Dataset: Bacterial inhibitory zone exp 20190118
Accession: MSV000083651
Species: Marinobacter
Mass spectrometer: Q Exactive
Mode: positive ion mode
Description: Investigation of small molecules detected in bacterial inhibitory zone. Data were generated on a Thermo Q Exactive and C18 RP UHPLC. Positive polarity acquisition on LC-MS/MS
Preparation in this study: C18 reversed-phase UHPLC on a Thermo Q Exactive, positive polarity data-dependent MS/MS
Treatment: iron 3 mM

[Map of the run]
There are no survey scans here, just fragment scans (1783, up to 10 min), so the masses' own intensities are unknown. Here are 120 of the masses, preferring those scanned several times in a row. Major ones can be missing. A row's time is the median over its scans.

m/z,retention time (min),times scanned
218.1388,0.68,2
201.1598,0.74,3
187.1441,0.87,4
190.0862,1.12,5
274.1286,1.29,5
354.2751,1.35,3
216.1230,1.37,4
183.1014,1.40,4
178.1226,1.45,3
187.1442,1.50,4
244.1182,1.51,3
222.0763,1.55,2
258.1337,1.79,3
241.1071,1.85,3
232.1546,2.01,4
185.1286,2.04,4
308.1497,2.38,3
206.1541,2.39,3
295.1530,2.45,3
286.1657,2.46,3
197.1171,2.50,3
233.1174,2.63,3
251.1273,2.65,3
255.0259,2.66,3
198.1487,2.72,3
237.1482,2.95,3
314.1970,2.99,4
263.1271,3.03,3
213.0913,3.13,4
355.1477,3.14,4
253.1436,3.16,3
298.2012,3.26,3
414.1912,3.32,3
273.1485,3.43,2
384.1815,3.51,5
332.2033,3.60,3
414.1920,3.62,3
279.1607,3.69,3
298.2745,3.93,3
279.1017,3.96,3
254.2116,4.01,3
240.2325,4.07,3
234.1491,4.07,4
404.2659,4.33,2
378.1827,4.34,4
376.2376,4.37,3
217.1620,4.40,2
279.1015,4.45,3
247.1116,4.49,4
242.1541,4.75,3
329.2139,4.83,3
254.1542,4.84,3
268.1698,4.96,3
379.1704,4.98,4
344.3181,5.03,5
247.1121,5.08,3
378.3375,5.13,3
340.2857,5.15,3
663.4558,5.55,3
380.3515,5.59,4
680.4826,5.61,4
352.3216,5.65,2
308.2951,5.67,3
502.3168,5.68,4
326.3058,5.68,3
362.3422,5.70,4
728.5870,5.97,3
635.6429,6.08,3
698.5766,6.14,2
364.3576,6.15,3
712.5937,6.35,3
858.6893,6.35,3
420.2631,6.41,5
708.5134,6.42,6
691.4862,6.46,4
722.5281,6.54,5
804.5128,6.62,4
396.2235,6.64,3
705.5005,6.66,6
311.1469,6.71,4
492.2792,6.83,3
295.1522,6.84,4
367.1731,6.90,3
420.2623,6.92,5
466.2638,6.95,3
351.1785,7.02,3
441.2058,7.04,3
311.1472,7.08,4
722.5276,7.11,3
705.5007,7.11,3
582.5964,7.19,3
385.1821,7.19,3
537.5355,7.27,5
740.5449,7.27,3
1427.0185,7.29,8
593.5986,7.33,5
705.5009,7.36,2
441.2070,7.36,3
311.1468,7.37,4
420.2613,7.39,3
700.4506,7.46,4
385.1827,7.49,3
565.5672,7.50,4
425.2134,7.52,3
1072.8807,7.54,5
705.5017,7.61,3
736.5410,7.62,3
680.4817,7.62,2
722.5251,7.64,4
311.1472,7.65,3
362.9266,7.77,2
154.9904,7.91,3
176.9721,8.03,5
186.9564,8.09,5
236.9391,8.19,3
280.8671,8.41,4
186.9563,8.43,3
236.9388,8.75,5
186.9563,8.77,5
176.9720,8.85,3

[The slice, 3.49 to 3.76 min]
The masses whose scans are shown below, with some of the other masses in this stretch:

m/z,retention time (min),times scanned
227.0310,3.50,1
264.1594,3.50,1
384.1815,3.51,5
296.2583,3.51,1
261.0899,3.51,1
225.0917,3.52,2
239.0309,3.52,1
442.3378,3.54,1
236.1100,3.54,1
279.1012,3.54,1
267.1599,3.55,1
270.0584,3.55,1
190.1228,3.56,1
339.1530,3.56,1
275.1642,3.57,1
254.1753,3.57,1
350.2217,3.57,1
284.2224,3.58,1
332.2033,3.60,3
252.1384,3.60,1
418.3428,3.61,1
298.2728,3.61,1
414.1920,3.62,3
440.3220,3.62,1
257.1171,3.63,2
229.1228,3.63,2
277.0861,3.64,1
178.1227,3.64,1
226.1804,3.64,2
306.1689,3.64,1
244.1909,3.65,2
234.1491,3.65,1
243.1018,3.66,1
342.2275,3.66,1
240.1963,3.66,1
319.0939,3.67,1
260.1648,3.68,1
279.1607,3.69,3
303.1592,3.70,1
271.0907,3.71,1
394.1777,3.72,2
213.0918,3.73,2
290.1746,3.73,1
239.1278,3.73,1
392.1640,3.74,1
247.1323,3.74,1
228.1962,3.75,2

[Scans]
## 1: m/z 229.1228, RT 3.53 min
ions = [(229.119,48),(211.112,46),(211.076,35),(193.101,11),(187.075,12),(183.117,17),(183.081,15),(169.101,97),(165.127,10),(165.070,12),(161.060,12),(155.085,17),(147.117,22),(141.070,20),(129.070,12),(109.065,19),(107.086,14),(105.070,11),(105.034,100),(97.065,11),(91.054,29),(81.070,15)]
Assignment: Composition C15H17O2+; not identified further. (p = 1.00).
Peak formulas, by exact mass: 81.070 = C6H9+ (C9H8O2 lost); 91.054 = C7H7+ (C8H10O2 lost); 97.065 = C6H9O+ (C9H8O lost); 105.034 = C7H5O+ (C8H12O lost); 105.070 = C8H9+ (C7H8O2 lost); 107.086 = C8H11+ (C7H6O2 lost); 109.065 = C7H9O+ (C8H8O lost); 129.070 = C10H9+ (C5H8O2 lost); 141.070 = C11H9+ (C4H8O2 lost); 147.117 = C11H15+ (C4H2O2 lost); 155.085 = C12H11+ (C3H6O2 lost); 161.060 = C10H9O2+ (C5H8 lost); 165.070 = C13H9+; 169.101 = C13H13+ (C2H4O2 lost); 183.081 = C13H11O+ (C2H6O lost); 183.117 = C14H15+ (CH2O2 lost); 187.075 = C12H11O2+ (C3H6 lost); 193.101 = C15H13+ (2 H2O lost); 211.112 = C15H15O+ (H2O lost)

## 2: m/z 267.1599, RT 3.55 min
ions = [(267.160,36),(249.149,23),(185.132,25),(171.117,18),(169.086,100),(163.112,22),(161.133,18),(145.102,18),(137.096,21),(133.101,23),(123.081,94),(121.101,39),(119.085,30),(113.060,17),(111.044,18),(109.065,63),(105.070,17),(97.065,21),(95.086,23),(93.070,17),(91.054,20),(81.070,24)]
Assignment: Composition C15H23O4+; not identified further. (p = 1.00).
Peak formulas, by exact mass: 81.070 = C6H9+ (C9H14O4 lost); 91.054 = C7H7+ (C8H16O4 lost); 93.070 = C7H9+ (C8H14O4 lost); 95.086 = C7H11+ (C8H12O4 lost); 97.065 = C6H9O+ (C9H14O3 lost); 105.070 = C8H9+ (C7H14O4 lost); 109.065 = C7H9O+ (C8H14O3 lost); 111.044 = C6H7O2+ (C9H16O2 lost); 113.060 = C6H9O2+ (C9H14O2 lost); 119.085 = C9H11+ (C6H12O4 lost); 121.101 = C9H13+ (C6H10O4 lost); 133.101 = C10H13+ (C5H10O4 lost); 137.096 = C9H13O+ (C6H10O3 lost); 145.102 = C11H13+ (C4H10O4 lost); 161.133 = C12H17+ (C3H6O4 lost); 163.112 = C11H15O+ (C4H8O3 lost); 169.086 = C9H13O3+ (C6H10O lost); 171.117 = C13H15+; 185.132 = C14H17+; 249.149 = C15H21O3+ (H2O lost); 267.160 = C15H23O4+ (precursor)

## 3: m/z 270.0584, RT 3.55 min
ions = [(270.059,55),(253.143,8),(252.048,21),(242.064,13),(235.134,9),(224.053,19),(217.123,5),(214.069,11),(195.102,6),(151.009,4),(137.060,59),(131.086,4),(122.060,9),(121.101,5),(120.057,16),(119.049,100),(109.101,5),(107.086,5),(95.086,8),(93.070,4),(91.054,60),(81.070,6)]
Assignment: Likely formula C15H11NO2S ([M+H]+, ion C15H12NO2S+). (p = 0.97).
Peak formulas, by exact mass: 91.054 = C7H7+ (C8H5NO2S lost); 119.049 = C8H7O+ (C7H5NOS lost); 120.057 = C8H8O+•; 122.060 = C7H8NO+ (C8H4OS lost); 214.069 = C13H12NS+ (C2O2 lost); 224.053 = C14H10NS+ (CH2O2 lost); 242.064 = C14H12NOS+ (CO lost); 252.048 = C15H10NOS+ (H2O lost); 270.059 = C15H12NO2S+ (precursor)
Chance of each structure for C15H11NO2S [M+H]+: O=C(COc1nc2ccccc2s1)c1ccccc1 (in silico): 0.09; 3-phenacyl-1,3-benzothiazol-2-one, O=C(Cn1c(=O)sc2ccccc21)c1ccccc1: 0.05; something else: 0.86

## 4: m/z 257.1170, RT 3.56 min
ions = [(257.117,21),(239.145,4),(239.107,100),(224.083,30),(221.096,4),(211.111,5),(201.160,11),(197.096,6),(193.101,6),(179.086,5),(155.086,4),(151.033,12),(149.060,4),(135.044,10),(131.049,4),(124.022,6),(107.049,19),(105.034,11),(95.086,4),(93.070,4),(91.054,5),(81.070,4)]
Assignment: Best ion formula, uncertain: C16H17O3+. (p = 0.84).
Peak formulas, by exact mass: 91.054 = C7H7+ (C9H10O3 lost); 105.034 = C7H5O+ (C9H12O2 lost); 107.049 = C7H7O+ (C9H10O2 lost); 135.044 = C8H7O2+ (C8H10O lost); 155.086 = C12H11+ (C4H6O3 lost); 179.086 = C14H11+ (C2H6O3 lost); 193.101 = C15H13+ (CH2O2 + H2O lost); 197.096 = C14H13O+ (C2H4O2 lost); 211.111 = C15H15O+ (CH2O2 lost); 221.096 = C16H13O+ (2 H2O lost); 224.083 = C15H12O2+•; 239.107 = C16H15O2+ (H2O lost); 257.117 = C16H17O3+ (precursor)

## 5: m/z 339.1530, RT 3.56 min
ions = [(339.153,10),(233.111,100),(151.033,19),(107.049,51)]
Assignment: Likely formula C20H22N2OS ([M+H]+, ion C20H23N2OS+). (p = 0.99).
Peak formulas, by exact mass: 107.049 = C7H7O+; 151.033 = C7H7N2S+ (C13H16O lost); 233.111 = C13H17N2S+ (C7H6O lost); 339.153 = C20H23N2OS+ (precursor)

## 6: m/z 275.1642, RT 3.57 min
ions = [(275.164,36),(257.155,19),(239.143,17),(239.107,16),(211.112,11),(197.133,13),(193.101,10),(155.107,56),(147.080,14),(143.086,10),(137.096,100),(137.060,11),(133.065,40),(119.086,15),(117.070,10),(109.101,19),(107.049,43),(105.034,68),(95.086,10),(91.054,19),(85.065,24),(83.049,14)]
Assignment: Composition C17H23O3+; not identified further. (p = 1.00).
Peak formulas, by exact mass: 83.049 = C5H7O+ (C12H16O2 lost); 85.065 = C5H9O+ (C12H14O2 lost); 91.054 = C7H7+ (C10H16O3 lost); 95.086 = C7H11+ (C10H12O3 lost); 105.034 = C7H5O+ (C10H18O2 lost); 107.049 = C7H7O+ (C10H16O2 lost); 109.101 = C8H13+ (C9H10O3 lost); 117.070 = C9H9+ (C8H14O3 lost); 119.086 = C9H11+ (C8H12O3 lost); 133.065 = C9H9O+ (C8H14O2 lost); 137.060 = C8H9O2+ (C9H14O lost); 137.096 = C9H13O+ (C8H10O2 lost); 143.086 = C11H11+ (C6H12O3 lost); 147.080 = C10H11O+ (C7H12O2 lost); 155.107 = C9H15O2+ (C8H8O lost); 193.101 = C15H13+; 197.133 = C15H17+ (C2H6O3 lost); 211.112 = C15H15O+; 239.143 = C17H19O+ (2 H2O lost); 257.155 = C17H21O2+ (H2O lost); 275.164 = C17H23O3+ (precursor)

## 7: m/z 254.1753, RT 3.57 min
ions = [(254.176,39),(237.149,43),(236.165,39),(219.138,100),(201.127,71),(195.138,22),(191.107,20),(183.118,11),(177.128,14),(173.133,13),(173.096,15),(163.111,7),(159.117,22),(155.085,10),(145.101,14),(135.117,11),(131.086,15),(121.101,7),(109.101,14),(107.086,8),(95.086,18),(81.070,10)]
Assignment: Composition C14H24NO3+; not identified further. (p = 1.00).
Peak formulas, by exact mass: 81.070 = C6H9+ (C8H15NO3 lost); 95.086 = C7H11+ (C7H13NO3 lost); 107.086 = C8H11+ (C6H13NO3 lost); 109.101 = C8H13+ (C6H11NO3 lost); 121.101 = C9H13+ (C5H11NO3 lost); 131.086 = C10H11+; 135.117 = C10H15+ (C4H9NO3 lost); 145.101 = C11H13+; 155.085 = C12H11+; 159.117 = C12H15+; 163.111 = C11H15O+ (C3H9NO2 lost); 173.096 = C12H13O+; 173.133 = C13H17+; 177.128 = C12H17O+ (C2H7NO2 lost); 183.118 = C14H15+; 191.107 = C12H15O2+; 195.138 = C12H19O2+ (C2H5NO lost); 201.127 = C14H17O+ (2 H2O + NH3 lost); 219.138 = C14H19O2+ (H2O + NH3 lost); 236.165 = C14H22NO2+ (H2O lost); 237.149 = C14H21O3+ (NH3 lost); 254.176 = C14H24NO3+ (precursor)

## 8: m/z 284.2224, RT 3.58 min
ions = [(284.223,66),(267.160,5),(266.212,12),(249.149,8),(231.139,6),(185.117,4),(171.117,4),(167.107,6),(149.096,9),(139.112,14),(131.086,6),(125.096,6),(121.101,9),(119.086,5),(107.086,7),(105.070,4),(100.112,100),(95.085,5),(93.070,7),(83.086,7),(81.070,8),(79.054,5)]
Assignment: Composition C16H30NO3+; not identified further. (p = 1.00).
Peak formulas, by exact mass: 79.054 = C6H7+; 81.070 = C6H9+; 83.086 = C6H11+; 93.070 = C7H9+ (C9H21NO3 lost); 95.085 = C7H11+ (C9H19NO3 lost); 100.112 = C6H14N+ (C10H16O3 lost); 105.070 = C8H9+; 107.086 = C8H11+ (C8H19NO3 lost); 119.086 = C9H11+; 121.101 = C9H13+ (C7H17NO3 lost); 125.096 = C8H13O+ (C8H17NO2 lost); 131.086 = C10H11+; 139.112 = C9H15O+ (C7H15NO2 lost); 149.096 = C10H13O+; 167.107 = C10H15O2+ (C6H15NO lost); 185.117 = C10H17O3+ (C6H13N lost); 266.212 = C16H28NO2+ (H2O lost); 284.223 = C16H30NO3+ (precursor)

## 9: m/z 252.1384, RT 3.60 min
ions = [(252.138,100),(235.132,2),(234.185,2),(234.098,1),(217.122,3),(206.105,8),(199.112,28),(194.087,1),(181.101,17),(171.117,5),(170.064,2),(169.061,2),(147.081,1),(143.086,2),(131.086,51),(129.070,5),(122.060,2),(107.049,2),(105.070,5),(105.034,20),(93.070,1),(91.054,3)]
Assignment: Composition C17H18NO+; not identified further. (p = 0.99).
Peak formulas, by exact mass: 91.054 = C7H7+ (C10H11NO lost); 105.034 = C7H5O+ (C10H13N lost); 105.070 = C8H9+ (C9H9NO lost); 129.070 = C10H9+ (C7H9NO lost); 131.086 = C10H11+ (C7H7NO lost); 171.117 = C13H15+ (C4H3NO lost); 181.101 = C14H13+ (C3H5NO lost); 199.112 = C14H15O+ (C3H3N lost); 252.138 = C17H18NO+ (precursor)

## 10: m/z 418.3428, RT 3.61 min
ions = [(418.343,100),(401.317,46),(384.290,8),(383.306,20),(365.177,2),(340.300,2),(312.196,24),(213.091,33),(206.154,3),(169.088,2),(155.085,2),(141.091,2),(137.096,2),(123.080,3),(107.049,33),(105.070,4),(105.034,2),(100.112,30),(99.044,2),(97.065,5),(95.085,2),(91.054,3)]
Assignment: Composition C25H44N3O2+; not identified further. (p = 0.96).
Peak formulas, by exact mass: 91.054 = C7H7+; 95.085 = C7H11+; 97.065 = C6H9O+; 99.044 = C5H7O2+; 100.112 = C6H14N+; 105.034 = C7H5O+; 105.070 = C8H9+; 107.049 = C7H7O+; 137.096 = C9H13O+; 141.091 = C8H13O2+; 155.085 = C12H11+; 206.154 = C13H20NO+; 213.091 = C14H13O2+; 340.300 = C24H38N+ (CH6N2O2 lost); 383.306 = C25H39N2O+ (H2O + NH3 lost); 401.317 = C25H41N2O2+ (NH3 lost); 418.343 = C25H44N3O2+ (precursor)

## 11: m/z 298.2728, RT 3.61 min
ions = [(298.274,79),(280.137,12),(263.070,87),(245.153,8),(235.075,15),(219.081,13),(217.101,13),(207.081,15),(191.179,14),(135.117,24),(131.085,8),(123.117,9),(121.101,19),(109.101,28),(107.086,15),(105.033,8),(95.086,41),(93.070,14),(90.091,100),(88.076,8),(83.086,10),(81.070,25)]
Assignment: Composition C18H36NO2+; not identified further. (p = 0.99).
Peak formulas, by exact mass: 81.070 = C6H9+; 83.086 = C6H11+; 88.076 = C4H10NO+; 90.091 = C4H12NO+; 93.070 = C7H9+; 95.086 = C7H11+; 107.086 = C8H11+; 109.101 = C8H13+ (C10H23NO2 lost); 121.101 = C9H13+; 123.117 = C9H15+ (C9H21NO2 lost); 131.085 = C10H11+; 135.117 = C10H15+; 298.274 = C18H36NO2+ (precursor)

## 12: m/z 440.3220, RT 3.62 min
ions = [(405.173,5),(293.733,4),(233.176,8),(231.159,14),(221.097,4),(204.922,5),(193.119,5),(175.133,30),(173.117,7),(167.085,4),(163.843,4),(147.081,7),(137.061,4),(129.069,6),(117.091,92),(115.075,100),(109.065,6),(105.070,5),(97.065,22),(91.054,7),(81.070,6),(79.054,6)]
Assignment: Likely formula C21H42O8 ([M+NH4]+, ion C21H46NO8+). (p = 0.95). Class: Organooxygen compounds.
Peak formulas, by exact mass: 79.054 = C6H7+; 81.070 = C6H9+; 91.054 = C7H7+; 97.065 = C6H9O+; 105.070 = C8H9+; 109.065 = C7H9O+; 115.075 = C6H11O2+; 117.091 = C6H13O2+; 129.069 = C10H9+; 137.061 = C8H9O2+; 147.081 = C10H11O+; 167.085 = C13H11+; 173.117 = C9H17O3+; 175.133 = C9H19O3+; 231.159 = C12H23O4+; 233.176 = C12H25O4+
Chance of each structure for C21H42O8 [M+NH4]+: CC(O)COC(C)COC(C)COC(C)COC(C)COC(C)COCC1CO1 (in silico): 0.13; something else: 0.87

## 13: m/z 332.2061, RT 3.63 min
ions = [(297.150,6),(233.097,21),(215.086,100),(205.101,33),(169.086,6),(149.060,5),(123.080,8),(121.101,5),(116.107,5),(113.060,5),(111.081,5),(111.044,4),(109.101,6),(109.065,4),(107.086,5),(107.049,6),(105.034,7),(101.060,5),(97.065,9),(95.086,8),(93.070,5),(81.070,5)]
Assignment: Low-mass fragments fit 121.101 C9H13+, 109.101 C8H13+, 107.086 C8H11+, 95.086 C7H11+. Formula: undetermined. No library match.

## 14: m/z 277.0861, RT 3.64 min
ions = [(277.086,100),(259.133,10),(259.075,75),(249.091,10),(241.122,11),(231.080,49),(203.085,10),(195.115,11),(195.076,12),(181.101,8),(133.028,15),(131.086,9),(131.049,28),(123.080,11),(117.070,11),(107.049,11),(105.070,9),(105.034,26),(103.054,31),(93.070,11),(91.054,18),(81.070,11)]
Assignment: Likely formula C18H12O3 ([M+H]+, ion C18H13O3+). (p = 0.84).
Peak formulas, by exact mass: 91.054 = C7H7+ (C11H6O3 lost); 103.054 = C8H7+ (C10H6O3 lost); 105.034 = C7H5O+ (C11H8O2 lost); 107.049 = C7H7O+ (C11H6O2 lost); 131.049 = C9H7O+ (C9H6O2 lost); 133.028 = C8H5O2+ (C10H8O lost); 203.085 = C16H11+ (C2H2O3 lost); 231.080 = C17H11O+ (CH2O2 lost); 249.091 = C17H13O2+ (CO lost); 259.075 = C18H11O2+ (H2O lost); 277.086 = C18H13O3+ (precursor)

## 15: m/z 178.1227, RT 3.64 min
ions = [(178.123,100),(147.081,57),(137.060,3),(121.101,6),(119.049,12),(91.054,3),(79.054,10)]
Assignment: Composition C11H16NO+; not identified further. (p = 1.00).
Peak formulas, by exact mass: 79.054 = C6H7+ (C5H9NO lost); 91.054 = C7H7+ (C4H9NO lost); 119.049 = C8H7O+ (C3H9N lost); 121.101 = C9H13+ (C2H3NO lost); 147.081 = C10H11O+ (CH5N lost); 178.123 = C11H16NO+ (precursor)

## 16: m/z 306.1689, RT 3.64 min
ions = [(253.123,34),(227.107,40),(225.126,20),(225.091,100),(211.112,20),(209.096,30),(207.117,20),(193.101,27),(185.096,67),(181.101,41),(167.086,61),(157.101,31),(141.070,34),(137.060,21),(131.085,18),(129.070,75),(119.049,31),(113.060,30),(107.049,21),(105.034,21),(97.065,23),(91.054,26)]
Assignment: Formula candidates: C17H24NO4+ 0.70. If C17H24NO4+: assigned product ions: 253.123 C17H17O2+, 227.107 C15H15O2+, 225.091 C15H13O2+, 211.112 C15H15O+, 209.096 C15H13O+, 207.117 C16H15+, 193.101 C15H13+, 185.096 C13H13O+, 181.101 C14H13+, 167.086 C13H11+, 157.101 C12H13+, 141.070 C11H9+, 137.060 C8H9O2+, 131.085 C10H11+, 129.070 C10H9+, 119.049 C8H7O+, 113.060 C6H9O2+, 107.049 C7H7O+, 105.034 C7H5O+, 97.065 C6H9O+, 91.054 C7H7+. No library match.

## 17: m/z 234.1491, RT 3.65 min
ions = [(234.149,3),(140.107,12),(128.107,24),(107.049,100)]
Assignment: Composition C14H20NO2+; not identified further. (p = 0.99).
Peak formulas, by exact mass: 107.049 = C7H7O+ (C7H13NO lost); 128.107 = C7H14NO+ (C7H6O lost); 140.107 = C8H14NO+ (C6H6O lost); 234.149 = C14H20NO2+ (precursor)

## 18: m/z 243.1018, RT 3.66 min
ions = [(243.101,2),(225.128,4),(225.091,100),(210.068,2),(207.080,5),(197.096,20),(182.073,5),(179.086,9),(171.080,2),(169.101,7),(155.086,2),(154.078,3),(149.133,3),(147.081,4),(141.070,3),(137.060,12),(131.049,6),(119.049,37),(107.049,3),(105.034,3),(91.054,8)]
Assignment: Composition C15H15O3+; not identified further. May be an in-source fragment. (p = 1.00).
Peak formulas, by exact mass: 91.054 = C7H7+ (C8H8O3 lost); 119.049 = C8H7O+ (C7H8O2 lost); 131.049 = C9H7O+ (C6H8O2 lost); 137.060 = C8H9O2+ (C7H6O lost); 169.101 = C13H13+ (C2H2O3 lost); 179.086 = C14H11+ (CH2O2 + H2O lost); 197.096 = C14H13O+ (CH2O2 lost); 207.080 = C15H11O+ (2 H2O lost); 225.091 = C15H13O2+ (H2O lost); 243.101 = C15H15O3+ (precursor)

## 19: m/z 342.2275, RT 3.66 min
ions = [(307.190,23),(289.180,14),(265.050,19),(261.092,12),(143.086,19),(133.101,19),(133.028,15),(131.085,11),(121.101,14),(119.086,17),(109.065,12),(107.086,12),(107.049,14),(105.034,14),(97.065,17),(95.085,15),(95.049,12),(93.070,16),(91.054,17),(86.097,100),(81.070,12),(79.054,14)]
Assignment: Best ion formula, uncertain: C18H32NO5+. (p = 0.68).
Peak formulas, by exact mass: 79.054 = C6H7+; 81.070 = C6H9+; 86.097 = C5H12N+; 91.054 = C7H7+; 93.070 = C7H9+; 95.049 = C6H7O+; 95.085 = C7H11+; 97.065 = C6H9O+; 105.034 = C7H5O+; 107.049 = C7H7O+; 107.086 = C8H11+; 109.065 = C7H9O+; 119.086 = C9H11+; 121.101 = C9H13+; 131.085 = C10H11+; 133.028 = C8H5O2+; 133.101 = C10H13+; 143.086 = C11H11+; 289.180 = C18H25O3+ (2 H2O + NH3 lost); 307.190 = C18H27O4+ (H2O + NH3 lost)

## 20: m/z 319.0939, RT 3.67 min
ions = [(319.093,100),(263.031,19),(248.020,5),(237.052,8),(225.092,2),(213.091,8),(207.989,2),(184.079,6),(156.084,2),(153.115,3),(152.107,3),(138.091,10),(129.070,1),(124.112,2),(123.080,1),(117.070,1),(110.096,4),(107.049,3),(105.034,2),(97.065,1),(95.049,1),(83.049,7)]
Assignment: Likely formula C16H18N2OS2 ([M+H]+, ion C16H19N2OS2+). (p = 0.97).
Peak formulas, by exact mass: 83.049 = C5H7O+; 95.049 = C6H7O+; 97.065 = C6H9O+; 105.034 = C7H5O+; 107.049 = C7H7O+; 110.096 = C7H12N+; 117.070 = C9H9+; 124.112 = C8H14N+ (C8H5NOS2 lost); 129.070 = C10H9+ (C6H10N2OS2 lost); 138.091 = C8H12NO+ (C8H7NS2 lost); 152.107 = C9H14NO+ (C7H5NS2 lost); 156.084 = C8H14NS+ (C8H5NOS lost); 184.079 = C9H14NOS+ (C7H5NS lost); 207.989 = C9H6NOS2+ (C7H13N lost); 237.052 = C11H13N2S2+ (C5H6O lost); 248.020 = C12H10NOS2+ (C4H9N lost); 263.031 = C12H11N2OS2+ (C4H8 lost); 319.093 = C16H19N2OS2+ (precursor)

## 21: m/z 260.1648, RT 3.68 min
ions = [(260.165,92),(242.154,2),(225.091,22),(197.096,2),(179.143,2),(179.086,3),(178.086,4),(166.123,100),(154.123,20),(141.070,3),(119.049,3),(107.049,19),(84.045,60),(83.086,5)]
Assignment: Likely formula C16H21NO2 ([M+H]+, ion C16H22NO2+). (p = 0.85).
Peak formulas, by exact mass: 83.086 = C6H11+ (C10H11NO2 lost); 84.045 = C4H6NO+ (C12H16O lost); 107.049 = C7H7O+ (C9H15NO lost); 154.123 = C9H16NO+ (C7H6O lost); 166.123 = C10H16NO+ (C6H6O lost); 260.165 = C16H22NO2+ (precursor)

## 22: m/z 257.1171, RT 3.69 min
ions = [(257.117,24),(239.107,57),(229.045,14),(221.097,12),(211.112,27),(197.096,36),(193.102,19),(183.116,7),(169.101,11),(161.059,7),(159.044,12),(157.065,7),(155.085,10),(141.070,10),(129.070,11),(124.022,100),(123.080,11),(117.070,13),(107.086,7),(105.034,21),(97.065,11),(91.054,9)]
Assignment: Likely formula C16H16O3 ([M+H]+, ion C16H17O3+). (p = 0.85).
Peak formulas, by exact mass: 91.054 = C7H7+ (C9H10O3 lost); 97.065 = C6H9O+ (C10H8O2 lost); 105.034 = C7H5O+ (C9H12O2 lost); 107.086 = C8H11+ (C8H6O3 lost); 117.070 = C9H9+ (C7H8O3 lost); 129.070 = C10H9+ (C6H8O3 lost); 141.070 = C11H9+ (C5H8O3 lost); 155.085 = C12H11+ (C4H6O3 lost); 157.065 = C11H9O+ (C5H8O2 lost); 159.044 = C10H7O2+ (C6H10O lost); 161.059 = C10H9O2+ (C6H8O lost); 169.101 = C13H13+ (C3H4O3 lost); 183.116 = C14H15+ (C2H2O3 lost); 193.102 = C15H13+ (CH2O2 + H2O lost); 197.096 = C14H13O+ (C2H4O2 lost); 211.112 = C15H15O+ (CH2O2 lost); 221.097 = C16H13O+ (2 H2O lost); 239.107 = C16H15O2+ (H2O lost); 257.117 = C16H17O3+ (precursor)

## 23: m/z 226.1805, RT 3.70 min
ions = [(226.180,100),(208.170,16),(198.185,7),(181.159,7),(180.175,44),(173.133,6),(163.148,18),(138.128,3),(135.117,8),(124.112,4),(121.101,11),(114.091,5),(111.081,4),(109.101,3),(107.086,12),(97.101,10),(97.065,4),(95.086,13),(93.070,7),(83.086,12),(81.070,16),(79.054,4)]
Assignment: Level 3: related to the [M+H-H2O]+ ion of Brassylic acid, O=C(O)CCCCCCCCCCCC(=O)O, with +HN -O (-0.9840 Da). Ion formula C13H24NO2+. Suggests O replaced by NH (such as acid to amide). The link is tentative.
Peak formulas, by exact mass: 79.054 = C6H7+ (C7H17NO2 lost); 81.070 = C6H9+ (C7H15NO2 lost); 83.086 = C6H11+ (C7H13NO2 lost); 93.070 = C7H9+ (C6H15NO2 lost); 95.086 = C7H11+ (C6H13NO2 lost); 97.065 = C6H9O+ (C7H15NO lost); 97.101 = C7H13+ (C6H11NO2 lost); 107.086 = C8H11+ (C5H13NO2 lost); 109.101 = C8H13+ (C5H11NO2 lost); 111.081 = C7H11O+ (C6H13NO lost); 114.091 = C6H12NO+ (C7H12O lost); 121.101 = C9H13+ (C4H11NO2 lost); 124.112 = C8H14N+ (C5H10O2 lost); 135.117 = C10H15+ (C3H9NO2 lost); 138.128 = C9H16N+ (C4H8O2 lost); 163.148 = C12H19+ (CH5NO2 lost); 173.133 = C13H17+ (2 H2O + NH3 lost); 180.175 = C12H22N+ (CH2O2 lost); 181.159 = C12H21O+ (CH3NO lost); 208.170 = C13H22NO+ (H2O lost); 226.180 = C13H24NO2+ (precursor)

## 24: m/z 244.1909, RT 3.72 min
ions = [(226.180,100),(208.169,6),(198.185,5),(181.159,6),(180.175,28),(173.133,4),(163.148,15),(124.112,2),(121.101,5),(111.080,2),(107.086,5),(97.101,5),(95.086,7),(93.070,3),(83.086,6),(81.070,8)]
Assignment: Likely formula C13H25NO3 ([M+H]+, ion C13H26NO3+). (p = 0.99). Class: Fatty Acyls.
Peak formulas, by exact mass: 81.070 = C6H9+ (C7H17NO3 lost); 83.086 = C6H11+ (C7H15NO3 lost); 95.086 = C7H11+ (C6H15NO3 lost); 97.101 = C7H13+ (C6H13NO3 lost); 107.086 = C8H11+; 121.101 = C9H13+; 163.148 = C12H19+; 173.133 = C13H17+; 180.175 = C12H22N+ (CH2O2 + H2O lost); 181.159 = C12H21O+ (CH5NO2 lost); 198.185 = C12H24NO+ (CH2O2 lost); 208.169 = C13H22NO+ (2 H2O lost); 226.180 = C13H24NO2+ (H2O lost)
Chance of each structure for C13H25NO3 [M+H]+: 13-amino-13-oxotridecanoic acid, NC(=O)CCCCCCCCCCCC(=O)O (in silico): 0.21; something else: 0.79

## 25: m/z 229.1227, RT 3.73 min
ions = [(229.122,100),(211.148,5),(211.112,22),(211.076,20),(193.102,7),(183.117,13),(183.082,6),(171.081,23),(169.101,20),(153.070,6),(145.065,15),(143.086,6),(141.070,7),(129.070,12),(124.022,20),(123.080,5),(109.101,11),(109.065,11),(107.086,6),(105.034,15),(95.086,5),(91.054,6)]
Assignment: Composition C15H17O2+; not identified further. (p = 1.00).
Peak formulas, by exact mass: 91.054 = C7H7+ (C8H10O2 lost); 95.086 = C7H11+ (C8H6O2 lost); 105.034 = C7H5O+ (C8H12O lost); 107.086 = C8H11+ (C7H6O2 lost); 109.065 = C7H9O+ (C8H8O lost); 109.101 = C8H13+ (C7H4O2 lost); 129.070 = C10H9+ (C5H8O2 lost); 141.070 = C11H9+ (C4H8O2 lost); 143.086 = C11H11+ (C4H6O2 lost); 145.065 = C10H9O+ (C5H8O lost); 153.070 = C12H9+ (C3H8O2 lost); 169.101 = C13H13+ (C2H4O2 lost); 171.081 = C12H11O+ (C3H6O lost); 183.082 = C13H11O+ (C2H6O lost); 183.117 = C14H15+ (CH2O2 lost); 193.102 = C15H13+ (2 H2O lost); 211.112 = C15H15O+ (H2O lost); 229.122 = C15H17O2+ (precursor)

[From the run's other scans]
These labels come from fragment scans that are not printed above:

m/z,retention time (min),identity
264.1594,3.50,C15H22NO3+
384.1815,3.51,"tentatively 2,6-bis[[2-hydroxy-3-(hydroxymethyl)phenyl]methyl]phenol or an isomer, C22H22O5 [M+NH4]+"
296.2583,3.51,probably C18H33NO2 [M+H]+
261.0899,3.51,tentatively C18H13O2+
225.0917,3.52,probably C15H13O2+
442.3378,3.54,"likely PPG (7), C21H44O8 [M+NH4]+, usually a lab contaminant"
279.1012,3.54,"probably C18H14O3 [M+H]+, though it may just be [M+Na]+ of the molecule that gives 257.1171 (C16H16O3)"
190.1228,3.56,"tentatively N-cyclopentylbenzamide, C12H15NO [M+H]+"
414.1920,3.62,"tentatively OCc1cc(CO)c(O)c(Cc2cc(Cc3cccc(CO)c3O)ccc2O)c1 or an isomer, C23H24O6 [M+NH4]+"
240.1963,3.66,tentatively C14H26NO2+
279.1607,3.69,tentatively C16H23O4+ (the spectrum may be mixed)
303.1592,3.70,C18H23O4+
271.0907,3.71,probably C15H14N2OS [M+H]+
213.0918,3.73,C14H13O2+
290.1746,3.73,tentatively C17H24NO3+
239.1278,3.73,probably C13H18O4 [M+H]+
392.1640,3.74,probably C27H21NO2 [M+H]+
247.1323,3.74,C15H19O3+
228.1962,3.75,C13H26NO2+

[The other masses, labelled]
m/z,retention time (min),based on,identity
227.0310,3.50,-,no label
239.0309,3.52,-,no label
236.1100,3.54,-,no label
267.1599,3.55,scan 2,C15H23O4+
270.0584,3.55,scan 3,probably C15H11NO2S [M+H]+
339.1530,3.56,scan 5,probably C20H22N2OS [M+H]+
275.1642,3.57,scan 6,C17H23O3+
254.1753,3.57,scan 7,C14H24NO3+
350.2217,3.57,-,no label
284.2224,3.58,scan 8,C16H30NO3+
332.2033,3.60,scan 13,no label
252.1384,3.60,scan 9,C17H18NO+
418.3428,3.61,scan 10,C25H44N3O2+
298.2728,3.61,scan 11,C18H36NO2+
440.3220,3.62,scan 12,probably C21H42O8 [M+NH4]+
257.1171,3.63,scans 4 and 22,probably C16H16O3 [M+H]+
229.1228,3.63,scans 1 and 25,C15H17O2+
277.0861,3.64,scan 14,probably C18H12O3 [M+H]+
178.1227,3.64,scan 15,C11H16NO+
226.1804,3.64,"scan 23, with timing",probably [M+H-H2O]+ of the molecule that gives 244.1909 (C13H25NO3)
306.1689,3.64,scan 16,no label
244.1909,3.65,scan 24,probably C13H25NO3 [M+H]+
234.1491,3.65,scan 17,C14H20NO2+
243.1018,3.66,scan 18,C15H15O3+
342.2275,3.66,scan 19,tentatively C18H32NO5+
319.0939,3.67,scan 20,probably C16H18N2OS2 [M+H]+
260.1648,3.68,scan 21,probably C16H21NO2 [M+H]+
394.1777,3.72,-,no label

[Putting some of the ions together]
- At 3.65 min, 2 masses probably come from one molecule, C13H25NO3: 244.1909 [M+H]+ and 226.1804 [M+H-H2O]+.